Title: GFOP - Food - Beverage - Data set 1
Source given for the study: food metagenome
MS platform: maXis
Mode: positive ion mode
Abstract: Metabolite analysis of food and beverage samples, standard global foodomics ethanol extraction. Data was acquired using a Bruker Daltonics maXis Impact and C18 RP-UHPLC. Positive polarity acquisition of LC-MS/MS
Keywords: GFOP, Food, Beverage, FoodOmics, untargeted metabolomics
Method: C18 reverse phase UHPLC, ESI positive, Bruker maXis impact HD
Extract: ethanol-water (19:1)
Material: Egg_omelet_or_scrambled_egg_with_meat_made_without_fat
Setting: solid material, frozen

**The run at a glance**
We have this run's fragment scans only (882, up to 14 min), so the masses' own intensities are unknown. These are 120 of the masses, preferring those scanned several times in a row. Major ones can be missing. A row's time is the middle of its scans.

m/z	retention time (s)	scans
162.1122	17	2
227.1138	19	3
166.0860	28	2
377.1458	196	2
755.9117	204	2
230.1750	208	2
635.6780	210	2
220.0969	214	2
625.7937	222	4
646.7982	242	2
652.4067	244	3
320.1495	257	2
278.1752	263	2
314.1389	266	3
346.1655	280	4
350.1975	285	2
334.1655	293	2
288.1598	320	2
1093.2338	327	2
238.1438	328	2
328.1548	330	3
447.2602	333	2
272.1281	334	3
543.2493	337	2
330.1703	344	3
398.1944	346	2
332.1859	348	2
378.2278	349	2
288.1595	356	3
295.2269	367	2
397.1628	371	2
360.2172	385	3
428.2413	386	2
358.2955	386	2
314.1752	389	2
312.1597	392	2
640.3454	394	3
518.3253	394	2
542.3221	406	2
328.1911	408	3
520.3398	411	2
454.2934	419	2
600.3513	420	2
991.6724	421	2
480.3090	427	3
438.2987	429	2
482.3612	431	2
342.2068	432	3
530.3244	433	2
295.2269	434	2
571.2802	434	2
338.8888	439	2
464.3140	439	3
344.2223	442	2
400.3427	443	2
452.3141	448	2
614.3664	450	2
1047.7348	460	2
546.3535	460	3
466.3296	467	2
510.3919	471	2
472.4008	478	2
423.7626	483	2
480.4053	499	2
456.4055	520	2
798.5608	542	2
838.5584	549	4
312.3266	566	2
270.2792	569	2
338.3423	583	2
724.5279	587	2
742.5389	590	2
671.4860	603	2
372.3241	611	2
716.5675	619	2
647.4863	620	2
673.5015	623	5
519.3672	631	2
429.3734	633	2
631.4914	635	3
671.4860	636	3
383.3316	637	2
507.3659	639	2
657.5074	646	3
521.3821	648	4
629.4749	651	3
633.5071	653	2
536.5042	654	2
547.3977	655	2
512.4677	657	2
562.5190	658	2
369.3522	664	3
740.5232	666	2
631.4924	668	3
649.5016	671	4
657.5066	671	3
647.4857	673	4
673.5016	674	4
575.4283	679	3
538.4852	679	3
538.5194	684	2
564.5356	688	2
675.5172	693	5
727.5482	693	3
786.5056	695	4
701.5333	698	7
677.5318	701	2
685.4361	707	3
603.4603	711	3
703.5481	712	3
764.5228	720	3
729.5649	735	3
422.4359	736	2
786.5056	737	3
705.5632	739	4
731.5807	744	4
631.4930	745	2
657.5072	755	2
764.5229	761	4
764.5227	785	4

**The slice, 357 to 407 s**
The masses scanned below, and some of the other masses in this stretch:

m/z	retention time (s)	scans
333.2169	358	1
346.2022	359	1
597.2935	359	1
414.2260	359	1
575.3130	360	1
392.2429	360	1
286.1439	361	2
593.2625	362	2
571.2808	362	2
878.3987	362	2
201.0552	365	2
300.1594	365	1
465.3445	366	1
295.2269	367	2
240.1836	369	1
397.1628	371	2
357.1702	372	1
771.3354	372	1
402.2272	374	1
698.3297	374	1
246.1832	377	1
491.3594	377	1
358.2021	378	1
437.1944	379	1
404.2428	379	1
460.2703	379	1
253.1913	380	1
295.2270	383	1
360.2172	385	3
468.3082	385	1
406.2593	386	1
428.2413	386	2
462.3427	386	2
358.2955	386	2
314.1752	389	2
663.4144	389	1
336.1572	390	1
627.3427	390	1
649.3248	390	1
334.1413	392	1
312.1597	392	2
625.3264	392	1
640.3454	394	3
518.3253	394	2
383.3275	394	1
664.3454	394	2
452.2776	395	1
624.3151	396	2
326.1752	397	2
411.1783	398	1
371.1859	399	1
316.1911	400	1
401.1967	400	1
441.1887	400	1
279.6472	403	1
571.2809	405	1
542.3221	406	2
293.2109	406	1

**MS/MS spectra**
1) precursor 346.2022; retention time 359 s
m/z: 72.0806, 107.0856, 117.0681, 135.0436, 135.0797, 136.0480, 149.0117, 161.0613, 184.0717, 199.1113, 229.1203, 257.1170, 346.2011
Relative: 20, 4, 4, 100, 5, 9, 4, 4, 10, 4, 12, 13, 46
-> Tentative composition C20H28NO4+.
Peaks: 72.0806 = C4H10N+; 135.0436 = C8H7O2+; 135.0797 = C9H11O+; 199.1113 = C14H15O+; 257.1170 = C16H17O3+ (C4H11NO lost); 346.2011 = C20H28NO4+ precursor

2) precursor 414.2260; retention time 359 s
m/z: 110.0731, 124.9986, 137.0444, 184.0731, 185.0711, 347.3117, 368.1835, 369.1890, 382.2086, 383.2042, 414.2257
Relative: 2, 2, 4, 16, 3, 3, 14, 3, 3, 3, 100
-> Mass differences fit C2H6O to 368.1835. Tentative formulas, best first: C17H37NO8P+ 0.28. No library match.

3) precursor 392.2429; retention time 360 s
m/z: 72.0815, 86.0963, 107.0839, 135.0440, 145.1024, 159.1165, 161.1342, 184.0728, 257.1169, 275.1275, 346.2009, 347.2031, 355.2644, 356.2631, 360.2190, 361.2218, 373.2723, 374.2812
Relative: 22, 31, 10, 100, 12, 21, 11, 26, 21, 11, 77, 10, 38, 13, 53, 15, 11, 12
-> Tentative composition C22H34NO5+.
Peaks: 72.0815 = C4H10N+; 86.0963 = C5H12N+; 135.0440 = C8H7O2+; 159.1165 = C12H15+; 275.1275 = C16H19O4+; 346.2009 = C20H28NO4+ (C2H6O lost)

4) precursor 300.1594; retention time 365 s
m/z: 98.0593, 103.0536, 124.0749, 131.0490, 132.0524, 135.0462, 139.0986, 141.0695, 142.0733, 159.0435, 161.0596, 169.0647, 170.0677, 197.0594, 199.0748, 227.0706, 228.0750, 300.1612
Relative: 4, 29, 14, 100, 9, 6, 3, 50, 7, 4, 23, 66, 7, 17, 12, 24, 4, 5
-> C18H22NO3+; most likely C18H21NO3 as [M+H]+. No structure assigned. Likely class: Benzodioxoles.
Structure candidates for C18H21NO3 [M+H]+, most likely first: CC(C)CNC(=O)C=CC=CC=Cc1ccc2c(c1)OCO2 (in silico), p=0.19; not listed, p=0.81
Peaks: 103.0536 = C8H7+; 124.0749 = C7H10NO+; 131.0490 = C9H7O+; 141.0695 = C11H9+; 161.0596 = C10H9O2+; 169.0647 = C12H9O+; 197.0594 = C13H9O2+; 199.0748 = C13H11O2+; 227.0706 = C14H11O3+ (C4H11N lost); 300.1612 = C18H22NO3+ precursor

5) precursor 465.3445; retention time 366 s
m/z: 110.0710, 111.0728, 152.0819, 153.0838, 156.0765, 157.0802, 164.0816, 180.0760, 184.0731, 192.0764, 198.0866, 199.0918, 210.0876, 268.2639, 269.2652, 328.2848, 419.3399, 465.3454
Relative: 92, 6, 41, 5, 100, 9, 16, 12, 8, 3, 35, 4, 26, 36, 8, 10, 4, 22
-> [M+H]+ of C25H44N4O4; a weak lead is CCCCCCCCCCCCCCCC(=O)NCCC(=O)NC(Cc1cnc[nH]1)C(=O)O or something close to it.
Peaks: 110.0710 = C5H8N3+; 152.0819 = C7H10N3O+; 156.0765 = C6H10N3O2+; 164.0816 = C8H10N3O+; 180.0760 = C8H10N3O2+; 198.0866 = C8H12N3O3+; 210.0876 = C9H12N3O3+; 268.2639 = C17H34NO+; 328.2848 = C19H38NO3+; 465.3454 = C25H45N4O4+ precursor

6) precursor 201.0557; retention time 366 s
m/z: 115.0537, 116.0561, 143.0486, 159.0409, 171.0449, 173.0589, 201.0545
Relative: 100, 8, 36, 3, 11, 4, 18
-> The ion is C12H9O3+.
Peaks: 115.0537 = C9H7+ (C3H2O3 lost); 143.0486 = C10H7O+ (C2H2O2 lost); 201.0545 = C12H9O3+ precursor

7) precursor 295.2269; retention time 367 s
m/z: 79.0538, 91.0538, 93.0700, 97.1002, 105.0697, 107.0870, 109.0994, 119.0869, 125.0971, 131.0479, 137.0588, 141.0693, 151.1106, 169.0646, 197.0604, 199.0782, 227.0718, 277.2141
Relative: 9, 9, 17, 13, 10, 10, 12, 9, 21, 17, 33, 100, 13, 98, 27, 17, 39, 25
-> The ion is C18H31O3+. This scan alone may not settle the call.

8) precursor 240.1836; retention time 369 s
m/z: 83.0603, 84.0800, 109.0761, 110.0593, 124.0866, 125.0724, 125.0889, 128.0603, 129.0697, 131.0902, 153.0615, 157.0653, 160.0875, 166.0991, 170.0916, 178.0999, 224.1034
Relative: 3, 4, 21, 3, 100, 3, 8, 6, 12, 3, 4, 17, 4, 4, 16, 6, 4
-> Fragments with one fitting formula: 109.0761 C6H9N2+. Formula: undetermined. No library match.

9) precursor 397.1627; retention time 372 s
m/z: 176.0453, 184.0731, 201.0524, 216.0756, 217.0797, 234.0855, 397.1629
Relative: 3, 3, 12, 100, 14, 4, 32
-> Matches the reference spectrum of 4-[2-(2,6-dimethoxy-4-prop-2-enylphenoxy)-1-hydroxypropyl]-2-methoxyphenol. Formula C21H26O6, ion [M+Na]+, structure C=CCc1cc(OC)c(OC(C)C(O)c2ccc(O)c(OC)c2)c(OC)c1.
Peaks: 201.0524 = C10H10NaO3+; 216.0756 = C11H13NaO3+•; 397.1629 = C21H26NaO6+ precursor

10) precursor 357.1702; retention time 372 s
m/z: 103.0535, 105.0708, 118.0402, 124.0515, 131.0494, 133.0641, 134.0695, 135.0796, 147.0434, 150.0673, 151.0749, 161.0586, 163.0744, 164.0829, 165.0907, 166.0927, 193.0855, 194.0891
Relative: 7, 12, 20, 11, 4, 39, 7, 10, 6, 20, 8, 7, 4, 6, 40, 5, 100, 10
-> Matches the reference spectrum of 4-[2-(2,6-dimethoxy-4-prop-2-enylphenoxy)-1-hydroxypropyl]-2-methoxyphenol. Formula C21H26O6, ion [M+H-H2O]+, structure C=CCc1cc(OC)c(OC(C)C(O)c2ccc(O)c(OC)c2)c(OC)c1. Class: Lignans, neolignans and related compounds.
Peaks: 103.0535 = C8H7+; 118.0402 = C8H6O+•; 124.0515 = C7H8O2+•; 131.0494 = C9H7O+; 133.0641 = C9H9O+; 135.0796 = C9H11O+; 147.0434 = C9H7O2+; 150.0673 = C9H10O2+•; 151.0749 = C9H11O2+; 161.0586 = C10H9O2+; 163.0744 = C10H11O2+; 165.0907 = C10H13O2+; 193.0855 = C11H13O3+

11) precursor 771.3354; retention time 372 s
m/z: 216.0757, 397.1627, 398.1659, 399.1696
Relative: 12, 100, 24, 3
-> Elutes with scan 9, and the two masses fit one molecule, C21H26O6, as [M+Na]+ there and [2M+Na]+ here. That would make the ion C42H52NaO12+.
Peaks: 216.0757 = C11H13NaO3+•

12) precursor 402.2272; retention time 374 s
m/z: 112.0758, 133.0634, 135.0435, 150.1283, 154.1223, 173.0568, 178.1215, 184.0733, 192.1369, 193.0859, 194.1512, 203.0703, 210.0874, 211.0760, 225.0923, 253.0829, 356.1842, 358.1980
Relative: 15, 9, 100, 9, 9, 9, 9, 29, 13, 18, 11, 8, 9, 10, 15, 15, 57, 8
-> Tentative composition C23H32NO5+.
Peaks: 112.0758 = C6H10NO+; 135.0435 = C8H7O2+; 150.1283 = C10H16N+; 154.1223 = C9H16NO+; 178.1215 = C11H16NO+; 193.0859 = C11H13O3+; 203.0703 = C12H11O3+; 356.1842 = C21H26NO4+ (C2H6O lost)

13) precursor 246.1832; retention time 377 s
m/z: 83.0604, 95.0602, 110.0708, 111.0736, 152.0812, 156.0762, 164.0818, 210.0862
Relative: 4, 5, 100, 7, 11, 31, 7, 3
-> Formula: undetermined. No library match.

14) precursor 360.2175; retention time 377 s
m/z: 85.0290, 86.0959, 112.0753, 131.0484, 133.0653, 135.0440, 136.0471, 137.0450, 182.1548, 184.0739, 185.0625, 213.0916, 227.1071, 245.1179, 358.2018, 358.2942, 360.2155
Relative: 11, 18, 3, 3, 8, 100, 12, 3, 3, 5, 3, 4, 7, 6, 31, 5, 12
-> Tentative composition C21H30NO4+.
Peaks: 85.0290 = C4H5O2+; 86.0959 = C5H12N+; 133.0653 = C9H9O+; 135.0440 = C8H7O2+; 227.1071 = C15H15O2+; 360.2155 = C21H30NO4+ precursor

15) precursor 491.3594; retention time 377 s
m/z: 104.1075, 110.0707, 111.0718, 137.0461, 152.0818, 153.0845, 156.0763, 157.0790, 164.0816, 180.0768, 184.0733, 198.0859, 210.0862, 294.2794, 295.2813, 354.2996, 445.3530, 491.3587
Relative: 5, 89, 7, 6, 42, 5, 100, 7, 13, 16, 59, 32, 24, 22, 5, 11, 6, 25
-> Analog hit: *NCCC(=O)NC(Cc1cnc[nH]1)C(=O)O with * = one 18:1 alkyl chain | [M+H]+ | delta +13.9793 | +O -H2. Formula C27H46N4O4, [M+H]+. Most simply CH2 oxidized to a carbonyl, position undetermined. The scaffold is a hypothesis.
Peaks: 110.0707 = C5H8N3+; 152.0818 = C7H10N3O+; 156.0763 = C6H10N3O2+; 164.0816 = C8H10N3O+; 180.0768 = C8H10N3O2+; 210.0862 = C9H12N3O3+; 294.2794 = C19H36NO+; 354.2996 = C21H40NO3+; 491.3587 = C27H47N4O4+ precursor

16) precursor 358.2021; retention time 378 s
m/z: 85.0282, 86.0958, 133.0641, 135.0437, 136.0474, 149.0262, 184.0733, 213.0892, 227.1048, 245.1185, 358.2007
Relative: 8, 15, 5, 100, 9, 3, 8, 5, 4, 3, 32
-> The ion is C21H28NO4+. Likely class: Benzodioxoles.
Peaks: 85.0282 = C4H5O2+; 86.0958 = C5H12N+; 133.0641 = C9H9O+; 135.0437 = C8H7O2+; 358.2007 = C21H28NO4+ precursor

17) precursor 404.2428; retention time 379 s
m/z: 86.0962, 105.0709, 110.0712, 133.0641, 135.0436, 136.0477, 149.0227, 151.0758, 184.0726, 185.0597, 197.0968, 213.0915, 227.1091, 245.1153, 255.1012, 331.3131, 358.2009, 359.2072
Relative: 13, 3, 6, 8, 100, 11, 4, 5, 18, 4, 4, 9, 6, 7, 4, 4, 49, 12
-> Tentative composition C23H34NO5+.
Peaks: 86.0962 = C5H12N+; 133.0641 = C9H9O+; 135.0436 = C8H7O2+; 151.0758 = C9H11O2+; 213.0915 = C14H13O2+; 358.2009 = C21H28NO4+ (C2H6O lost)

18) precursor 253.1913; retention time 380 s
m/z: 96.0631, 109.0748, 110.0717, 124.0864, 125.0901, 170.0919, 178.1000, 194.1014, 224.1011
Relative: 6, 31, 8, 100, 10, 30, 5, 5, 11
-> Formula: undetermined. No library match.

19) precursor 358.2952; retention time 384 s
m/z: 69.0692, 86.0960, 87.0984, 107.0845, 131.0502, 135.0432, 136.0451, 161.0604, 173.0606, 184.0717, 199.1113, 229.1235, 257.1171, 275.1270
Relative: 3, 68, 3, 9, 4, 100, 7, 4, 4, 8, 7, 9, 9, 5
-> Tentative composition C20H40NO4+. Likely class: Carboxylic acids and derivatives.
Peaks: 86.0960 = C5H12N+; 107.0845 = C8H11+; 135.0432 = C8H7O2+

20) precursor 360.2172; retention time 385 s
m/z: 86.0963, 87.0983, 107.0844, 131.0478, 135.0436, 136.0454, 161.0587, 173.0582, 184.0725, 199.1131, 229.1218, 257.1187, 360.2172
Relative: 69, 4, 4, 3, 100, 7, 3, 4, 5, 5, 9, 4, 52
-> The ion is C21H30NO4+. Likely class: Benzodioxoles.
Peaks: 86.0963 = C5H12N+; 135.0436 = C8H7O2+; 229.1218 = C15H17O2+; 360.2172 = C21H30NO4+ precursor

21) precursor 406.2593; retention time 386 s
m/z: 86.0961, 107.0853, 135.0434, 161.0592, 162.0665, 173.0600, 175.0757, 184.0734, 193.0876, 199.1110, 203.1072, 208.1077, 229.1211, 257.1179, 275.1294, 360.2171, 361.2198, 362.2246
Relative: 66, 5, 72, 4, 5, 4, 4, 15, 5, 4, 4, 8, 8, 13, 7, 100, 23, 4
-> Tentative composition C23H36NO5+.
Peaks: 107.0853 = C8H11+; 135.0434 = C8H7O2+; 173.0600 = C11H9O2+; 199.1110 = C14H15O+; 203.1072 = C13H15O2+; 229.1211 = C15H17O2+; 360.2171 = C21H30NO4+ (C2H6O lost)

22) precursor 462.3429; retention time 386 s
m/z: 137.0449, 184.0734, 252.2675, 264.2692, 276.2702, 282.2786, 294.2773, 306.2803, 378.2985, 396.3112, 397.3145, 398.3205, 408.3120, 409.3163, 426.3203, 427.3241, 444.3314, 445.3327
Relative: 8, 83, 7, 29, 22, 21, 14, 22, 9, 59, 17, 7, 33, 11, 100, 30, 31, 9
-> Mass differences fit H2O to 444.3314, 2 H2O to 426.3203, C6H12O6 to 282.2786. Tentative formulas, best first: C24H48NO7+ 0.89. The first would be C24H47NO7 as [M+H]+. If C24H48NO7+: fragment formulas: 444.3314 C24H46NO6+, 426.3203 C24H44NO5+, 396.3112 C23H42NO4+, 378.2985 C23H40NO3+, 282.2786 C18H36NO+, 252.2675 C17H34N+, 137.0449 C4H9O5+. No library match.

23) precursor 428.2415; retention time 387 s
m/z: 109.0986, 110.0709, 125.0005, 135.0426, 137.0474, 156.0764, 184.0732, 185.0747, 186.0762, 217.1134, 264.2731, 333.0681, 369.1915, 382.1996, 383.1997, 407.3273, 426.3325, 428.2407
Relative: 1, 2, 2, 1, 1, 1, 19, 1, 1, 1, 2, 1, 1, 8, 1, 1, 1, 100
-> Mass differences fit C2H6O to 382.1996. Fragments with one fitting formula: 156.0764 C6H10N3O2+, 110.0709 C5H8N3+. Formula: undetermined. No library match.

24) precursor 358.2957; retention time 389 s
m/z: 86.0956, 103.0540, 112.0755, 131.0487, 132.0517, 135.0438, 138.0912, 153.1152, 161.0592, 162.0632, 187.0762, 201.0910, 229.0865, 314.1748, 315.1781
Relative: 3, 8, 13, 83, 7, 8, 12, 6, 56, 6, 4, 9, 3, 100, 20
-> The ion is C20H40NO4+. This scan alone may not settle the call.

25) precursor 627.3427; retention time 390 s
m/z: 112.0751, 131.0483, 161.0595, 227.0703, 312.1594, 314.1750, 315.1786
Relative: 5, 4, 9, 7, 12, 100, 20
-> The ion is C38H47N2O6+. Likely class: Benzodioxoles.
Peaks: 112.0751 = C6H10NO+; 131.0483 = C9H7O+; 161.0595 = C10H9O2+; 227.0703 = C14H11O3+; 312.1594 = C19H22NO3+; 314.1750 = C19H24NO3+

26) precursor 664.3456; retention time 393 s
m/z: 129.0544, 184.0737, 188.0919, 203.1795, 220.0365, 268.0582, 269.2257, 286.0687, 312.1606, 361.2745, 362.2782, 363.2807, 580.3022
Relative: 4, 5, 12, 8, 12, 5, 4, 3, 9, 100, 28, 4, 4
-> C31H55NO12P+; most likely C31H54NO12P as [M+H]+. No structure assigned.
Structure candidates for C31H54NO12P [M+H]+, most likely first: CCCCCC=CCC=CCC=CCC=CCCCC(=O)OC(CO)COP(=O)(O)OCCNCC1(O)OCC(O)C(O)C1O (in silico), p=0.15; CCCCCC=CCC=CCC=CCC=CCCCC(=O)OCC(O)COP(=O)(O)OCCNCC1(O)OCC(O)C(O)C1O (in silico), p=0.06; not listed, p=0.79
Peaks: 129.0544 = C6H9O3+; 188.0919 = C8H14NO4+; 203.1795 = C15H23+; 220.0365 = C7H11NO5P+; 268.0582 = C8H15NO7P+

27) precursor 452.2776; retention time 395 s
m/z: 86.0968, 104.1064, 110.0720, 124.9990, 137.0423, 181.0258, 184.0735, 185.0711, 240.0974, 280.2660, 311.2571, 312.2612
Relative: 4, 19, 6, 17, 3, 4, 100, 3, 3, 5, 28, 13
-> The ion is C21H43NO7P+. Likely class: Glycerophospholipids.
Peaks: 86.0968 = C5H12N+; 104.1064 = C5H14NO+; 124.9990 = C2H6O4P+; 181.0258 = C5H10O5P+; 311.2571 = C19H35O3+

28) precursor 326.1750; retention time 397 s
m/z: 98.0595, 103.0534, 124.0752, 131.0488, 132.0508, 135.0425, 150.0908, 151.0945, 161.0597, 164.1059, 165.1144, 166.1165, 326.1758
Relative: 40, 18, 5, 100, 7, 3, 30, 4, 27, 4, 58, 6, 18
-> The ion is C20H24NO3+. Likely class: Benzodioxoles.
Peaks: 98.0595 = C5H8NO+; 103.0534 = C8H7+; 124.0752 = C7H10NO+; 131.0488 = C9H7O+; 150.0908 = C9H12NO+; 161.0597 = C10H9O2+; 165.1144 = C10H15NO+•; 326.1758 = C20H24NO3+ precursor

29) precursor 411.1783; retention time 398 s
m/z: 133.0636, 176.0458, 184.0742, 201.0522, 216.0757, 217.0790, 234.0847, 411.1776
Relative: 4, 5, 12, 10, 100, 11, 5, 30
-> C22H28NaO6+; most likely C22H28O6 as [M+Na]+. No structure assigned.
Peaks: 201.0522 = C10H10NaO3+; 216.0757 = C11H13NaO3+•; 411.1776 = C22H28NaO6+ precursor

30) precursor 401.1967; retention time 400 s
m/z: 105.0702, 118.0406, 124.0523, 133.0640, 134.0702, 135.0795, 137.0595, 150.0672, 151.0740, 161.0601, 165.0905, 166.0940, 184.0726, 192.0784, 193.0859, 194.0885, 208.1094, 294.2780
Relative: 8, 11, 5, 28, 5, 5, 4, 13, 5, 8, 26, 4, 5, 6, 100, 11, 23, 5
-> [M+H-H2O]+ of 2-(4-Allyl-2,6-dimethoxyphenoxy)-1-(3,4,5-trimethoxyphenyl)-1-propanol (C23H30O7); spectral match. C=CCc1cc(OC)c(OC(C)C(O)c2cc(OC)c(OC)c(OC)c2)c(OC)c1.
Peaks: 105.0702 = C8H9+; 118.0406 = C8H6O+•; 133.0640 = C9H9O+; 135.0795 = C9H11O+; 137.0595 = C8H9O2+; 150.0672 = C9H10O2+•; 161.0601 = C10H9O2+; 165.0905 = C10H13O2+; 193.0859 = C11H13O3+; 208.1094 = C12H16O3+•

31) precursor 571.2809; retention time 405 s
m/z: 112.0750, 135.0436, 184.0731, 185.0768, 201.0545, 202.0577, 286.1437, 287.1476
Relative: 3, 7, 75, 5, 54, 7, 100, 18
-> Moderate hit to Piperine, O=C(C=CC=Cc1ccc2c(c1)OCO2)N1CCCCC1; C17H19NO3 as [2M+H]+. The formula is firmer than the structure.
Peaks: 112.0750 = C6H10NO+; 135.0436 = C8H7O2+; 201.0545 = C12H9O3+; 286.1437 = C17H20NO3+

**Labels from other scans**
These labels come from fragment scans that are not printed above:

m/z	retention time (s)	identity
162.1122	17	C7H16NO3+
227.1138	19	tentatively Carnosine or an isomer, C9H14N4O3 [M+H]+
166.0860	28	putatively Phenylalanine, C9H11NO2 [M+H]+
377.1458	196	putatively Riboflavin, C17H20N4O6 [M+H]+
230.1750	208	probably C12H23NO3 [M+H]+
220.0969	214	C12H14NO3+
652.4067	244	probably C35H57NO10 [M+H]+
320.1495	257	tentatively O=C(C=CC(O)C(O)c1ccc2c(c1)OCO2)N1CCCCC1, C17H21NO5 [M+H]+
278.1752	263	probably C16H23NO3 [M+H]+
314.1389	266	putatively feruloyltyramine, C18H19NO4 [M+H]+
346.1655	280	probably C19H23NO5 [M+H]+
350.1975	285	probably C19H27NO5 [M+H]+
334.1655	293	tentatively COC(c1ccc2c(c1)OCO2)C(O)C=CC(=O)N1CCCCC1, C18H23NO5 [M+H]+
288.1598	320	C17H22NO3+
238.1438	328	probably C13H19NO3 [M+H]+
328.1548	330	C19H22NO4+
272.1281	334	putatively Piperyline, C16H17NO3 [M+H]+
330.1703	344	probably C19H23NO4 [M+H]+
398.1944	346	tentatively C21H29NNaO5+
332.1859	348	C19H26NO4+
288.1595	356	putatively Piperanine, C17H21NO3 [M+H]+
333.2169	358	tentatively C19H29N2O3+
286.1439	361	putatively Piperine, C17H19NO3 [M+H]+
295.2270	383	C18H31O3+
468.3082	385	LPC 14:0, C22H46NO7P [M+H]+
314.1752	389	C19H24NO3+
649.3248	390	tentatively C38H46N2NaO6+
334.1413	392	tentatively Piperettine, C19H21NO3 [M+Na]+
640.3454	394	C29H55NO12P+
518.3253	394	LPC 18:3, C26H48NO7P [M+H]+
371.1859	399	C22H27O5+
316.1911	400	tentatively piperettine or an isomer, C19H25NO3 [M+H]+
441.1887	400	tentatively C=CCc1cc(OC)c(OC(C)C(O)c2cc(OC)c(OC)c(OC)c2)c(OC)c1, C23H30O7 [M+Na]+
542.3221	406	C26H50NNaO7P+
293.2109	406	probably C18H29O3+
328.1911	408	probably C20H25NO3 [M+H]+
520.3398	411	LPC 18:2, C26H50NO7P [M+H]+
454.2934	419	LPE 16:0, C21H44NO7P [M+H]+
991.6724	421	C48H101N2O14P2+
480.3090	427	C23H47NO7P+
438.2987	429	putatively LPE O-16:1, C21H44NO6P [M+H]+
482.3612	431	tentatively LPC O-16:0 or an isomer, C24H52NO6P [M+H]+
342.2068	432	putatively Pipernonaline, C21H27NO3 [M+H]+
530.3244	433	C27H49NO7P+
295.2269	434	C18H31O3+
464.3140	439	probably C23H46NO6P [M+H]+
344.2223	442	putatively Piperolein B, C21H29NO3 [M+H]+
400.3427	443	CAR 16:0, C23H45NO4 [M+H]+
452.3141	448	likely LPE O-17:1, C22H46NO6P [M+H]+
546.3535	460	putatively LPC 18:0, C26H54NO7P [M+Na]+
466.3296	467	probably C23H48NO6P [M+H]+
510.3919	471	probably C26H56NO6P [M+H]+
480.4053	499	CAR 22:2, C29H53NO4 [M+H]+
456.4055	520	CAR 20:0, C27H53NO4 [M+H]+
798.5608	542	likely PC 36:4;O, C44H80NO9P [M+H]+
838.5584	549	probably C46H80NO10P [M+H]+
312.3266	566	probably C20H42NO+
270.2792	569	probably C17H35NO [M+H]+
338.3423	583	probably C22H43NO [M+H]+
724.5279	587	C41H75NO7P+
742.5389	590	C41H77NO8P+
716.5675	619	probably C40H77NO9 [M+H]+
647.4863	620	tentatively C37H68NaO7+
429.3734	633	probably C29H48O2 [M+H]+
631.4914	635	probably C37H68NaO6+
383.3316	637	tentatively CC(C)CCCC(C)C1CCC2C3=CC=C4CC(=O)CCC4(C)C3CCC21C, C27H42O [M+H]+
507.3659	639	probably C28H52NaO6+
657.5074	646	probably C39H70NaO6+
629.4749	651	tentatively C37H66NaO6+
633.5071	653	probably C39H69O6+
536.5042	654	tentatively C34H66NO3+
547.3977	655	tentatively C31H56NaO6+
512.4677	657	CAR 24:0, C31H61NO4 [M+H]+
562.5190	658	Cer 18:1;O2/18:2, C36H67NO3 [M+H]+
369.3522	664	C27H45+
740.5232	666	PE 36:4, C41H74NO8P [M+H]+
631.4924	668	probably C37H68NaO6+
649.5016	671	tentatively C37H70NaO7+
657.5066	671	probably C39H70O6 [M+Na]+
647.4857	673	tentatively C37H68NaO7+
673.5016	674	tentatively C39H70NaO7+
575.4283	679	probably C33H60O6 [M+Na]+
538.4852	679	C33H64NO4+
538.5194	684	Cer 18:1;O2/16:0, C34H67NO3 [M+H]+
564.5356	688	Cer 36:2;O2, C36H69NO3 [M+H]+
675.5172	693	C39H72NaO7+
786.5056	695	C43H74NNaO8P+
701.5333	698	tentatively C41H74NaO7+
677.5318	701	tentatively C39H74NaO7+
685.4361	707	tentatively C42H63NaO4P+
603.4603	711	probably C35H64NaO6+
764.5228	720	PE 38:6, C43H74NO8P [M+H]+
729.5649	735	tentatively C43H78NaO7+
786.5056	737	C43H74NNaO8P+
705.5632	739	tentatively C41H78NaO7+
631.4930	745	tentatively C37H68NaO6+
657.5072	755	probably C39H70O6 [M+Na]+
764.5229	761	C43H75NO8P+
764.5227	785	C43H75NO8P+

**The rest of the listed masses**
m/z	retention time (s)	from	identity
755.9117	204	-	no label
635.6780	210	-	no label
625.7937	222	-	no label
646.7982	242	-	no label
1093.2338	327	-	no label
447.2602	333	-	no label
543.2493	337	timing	probably [2M+H]+ of the molecule that gives 272.1281 (putatively Piperyline)
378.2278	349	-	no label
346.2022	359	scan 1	tentatively C20H28NO4+
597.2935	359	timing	probably [2M+Na]+ of the molecule that gives 288.1595 (putatively Piperanine)
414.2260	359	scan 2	no label
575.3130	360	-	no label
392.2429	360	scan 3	tentatively C22H34NO5+
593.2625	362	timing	probably [2M+Na]+ of the molecule that gives 286.1439 (putatively Piperine)
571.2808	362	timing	probably [2M+H]+ of the molecule that gives 286.1439 (putatively Piperine)
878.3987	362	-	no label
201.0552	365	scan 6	C12H9O3+
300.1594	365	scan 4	probably C18H21NO3 [M+H]+
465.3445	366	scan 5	tentatively CCCCCCCCCCCCCCCC(=O)NCCC(=O)NC(Cc1cnc[nH]1)C(=O)O or an isomer, C25H44N4O4 [M+H]+
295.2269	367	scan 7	probably C18H31O3+
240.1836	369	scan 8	no label
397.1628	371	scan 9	putatively 4-[2-(2,6-dimethoxy-4-prop-2-enylphenoxy)-1-hydroxypropyl]-2-methoxyphenol, C21H26O6 [M+Na]+
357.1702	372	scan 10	putatively 4-[2-(2,6-dimethoxy-4-prop-2-enylphenoxy)-1-hydroxypropyl]-2-methoxyphenol, C21H26O6 [M+H-H2O]+
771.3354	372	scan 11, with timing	probably [2M+Na]+ of the molecule that gives 397.1628 (C21H26O6)
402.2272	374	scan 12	tentatively C23H32NO5+
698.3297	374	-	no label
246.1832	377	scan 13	no label
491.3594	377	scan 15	probably C27H46N4O4 [M+H]+
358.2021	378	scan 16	C21H28NO4+
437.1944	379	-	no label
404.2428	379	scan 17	tentatively C23H34NO5+
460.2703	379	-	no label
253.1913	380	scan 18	no label
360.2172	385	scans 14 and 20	tentatively C21H30NO4+
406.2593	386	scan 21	tentatively C23H36NO5+
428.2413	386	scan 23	no label
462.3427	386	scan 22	no label
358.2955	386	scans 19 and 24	tentatively C20H40NO4+
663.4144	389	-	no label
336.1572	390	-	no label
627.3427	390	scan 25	C38H47N2O6+
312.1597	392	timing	probably [M+H]+ of the molecule that gives 334.1413 (tentatively Piperettine)
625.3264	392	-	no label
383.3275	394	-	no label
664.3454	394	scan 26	probably C31H54NO12P [M+H]+
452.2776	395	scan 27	C21H43NO7P+
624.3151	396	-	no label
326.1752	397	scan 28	C20H24NO3+
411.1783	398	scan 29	probably C22H28O6 [M+Na]+
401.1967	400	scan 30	putatively 2-(4-Allyl-2,6-dimethoxyphenoxy)-1-(3,4,5-trimethoxyphenyl)-1-propanol, C23H30O7 [M+H-H2O]+
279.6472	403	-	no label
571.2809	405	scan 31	tentatively Piperine or an isomer, C17H19NO3 [2M+H]+
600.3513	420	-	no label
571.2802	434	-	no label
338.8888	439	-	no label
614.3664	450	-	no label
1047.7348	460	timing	probably [2M+H]+ of the molecule that gives 546.3535 (putatively LPC 18:0)
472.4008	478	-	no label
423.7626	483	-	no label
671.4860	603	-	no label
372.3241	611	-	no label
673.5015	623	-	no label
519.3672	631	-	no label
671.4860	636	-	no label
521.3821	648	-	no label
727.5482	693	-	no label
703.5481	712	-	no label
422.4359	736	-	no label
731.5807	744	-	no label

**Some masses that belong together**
- At 334 s, 2 masses probably come from one molecule, putatively Piperyline (C16H17NO3): 272.1281 [M+H]+ and 543.2493 [2M+H]+.
- At 356 s, 2 masses probably come from one molecule, putatively Piperanine (C17H21NO3): 288.1595 [M+H]+ and 597.2935 [2M+Na]+.
- At 361 s, 3 masses probably come from one molecule, putatively Piperine (C17H19NO3): 286.1439 [M+H]+, 571.2808 [2M+H]+ and 593.2625 [2M+Na]+.
- At 371 s, 2 masses probably come from one molecule, putatively 4-[2-(2,6-dimethoxy-4-prop-2-enylphenoxy)-1-hydroxypropyl]-2-methoxyphenol (C21H26O6): 397.1628 [M+Na]+ and 771.3354 [2M+Na]+.
- At 392 s, 2 masses probably come from one molecule, tentatively Piperettine (C19H21NO3): 334.1413 [M+Na]+ and 312.1597 [M+H]+.
- At 460 s, 2 masses probably come from one molecule, putatively LPC 18:0 (C26H54NO7P): 546.3535 [M+Na]+ and 1047.7348 [2M+H]+.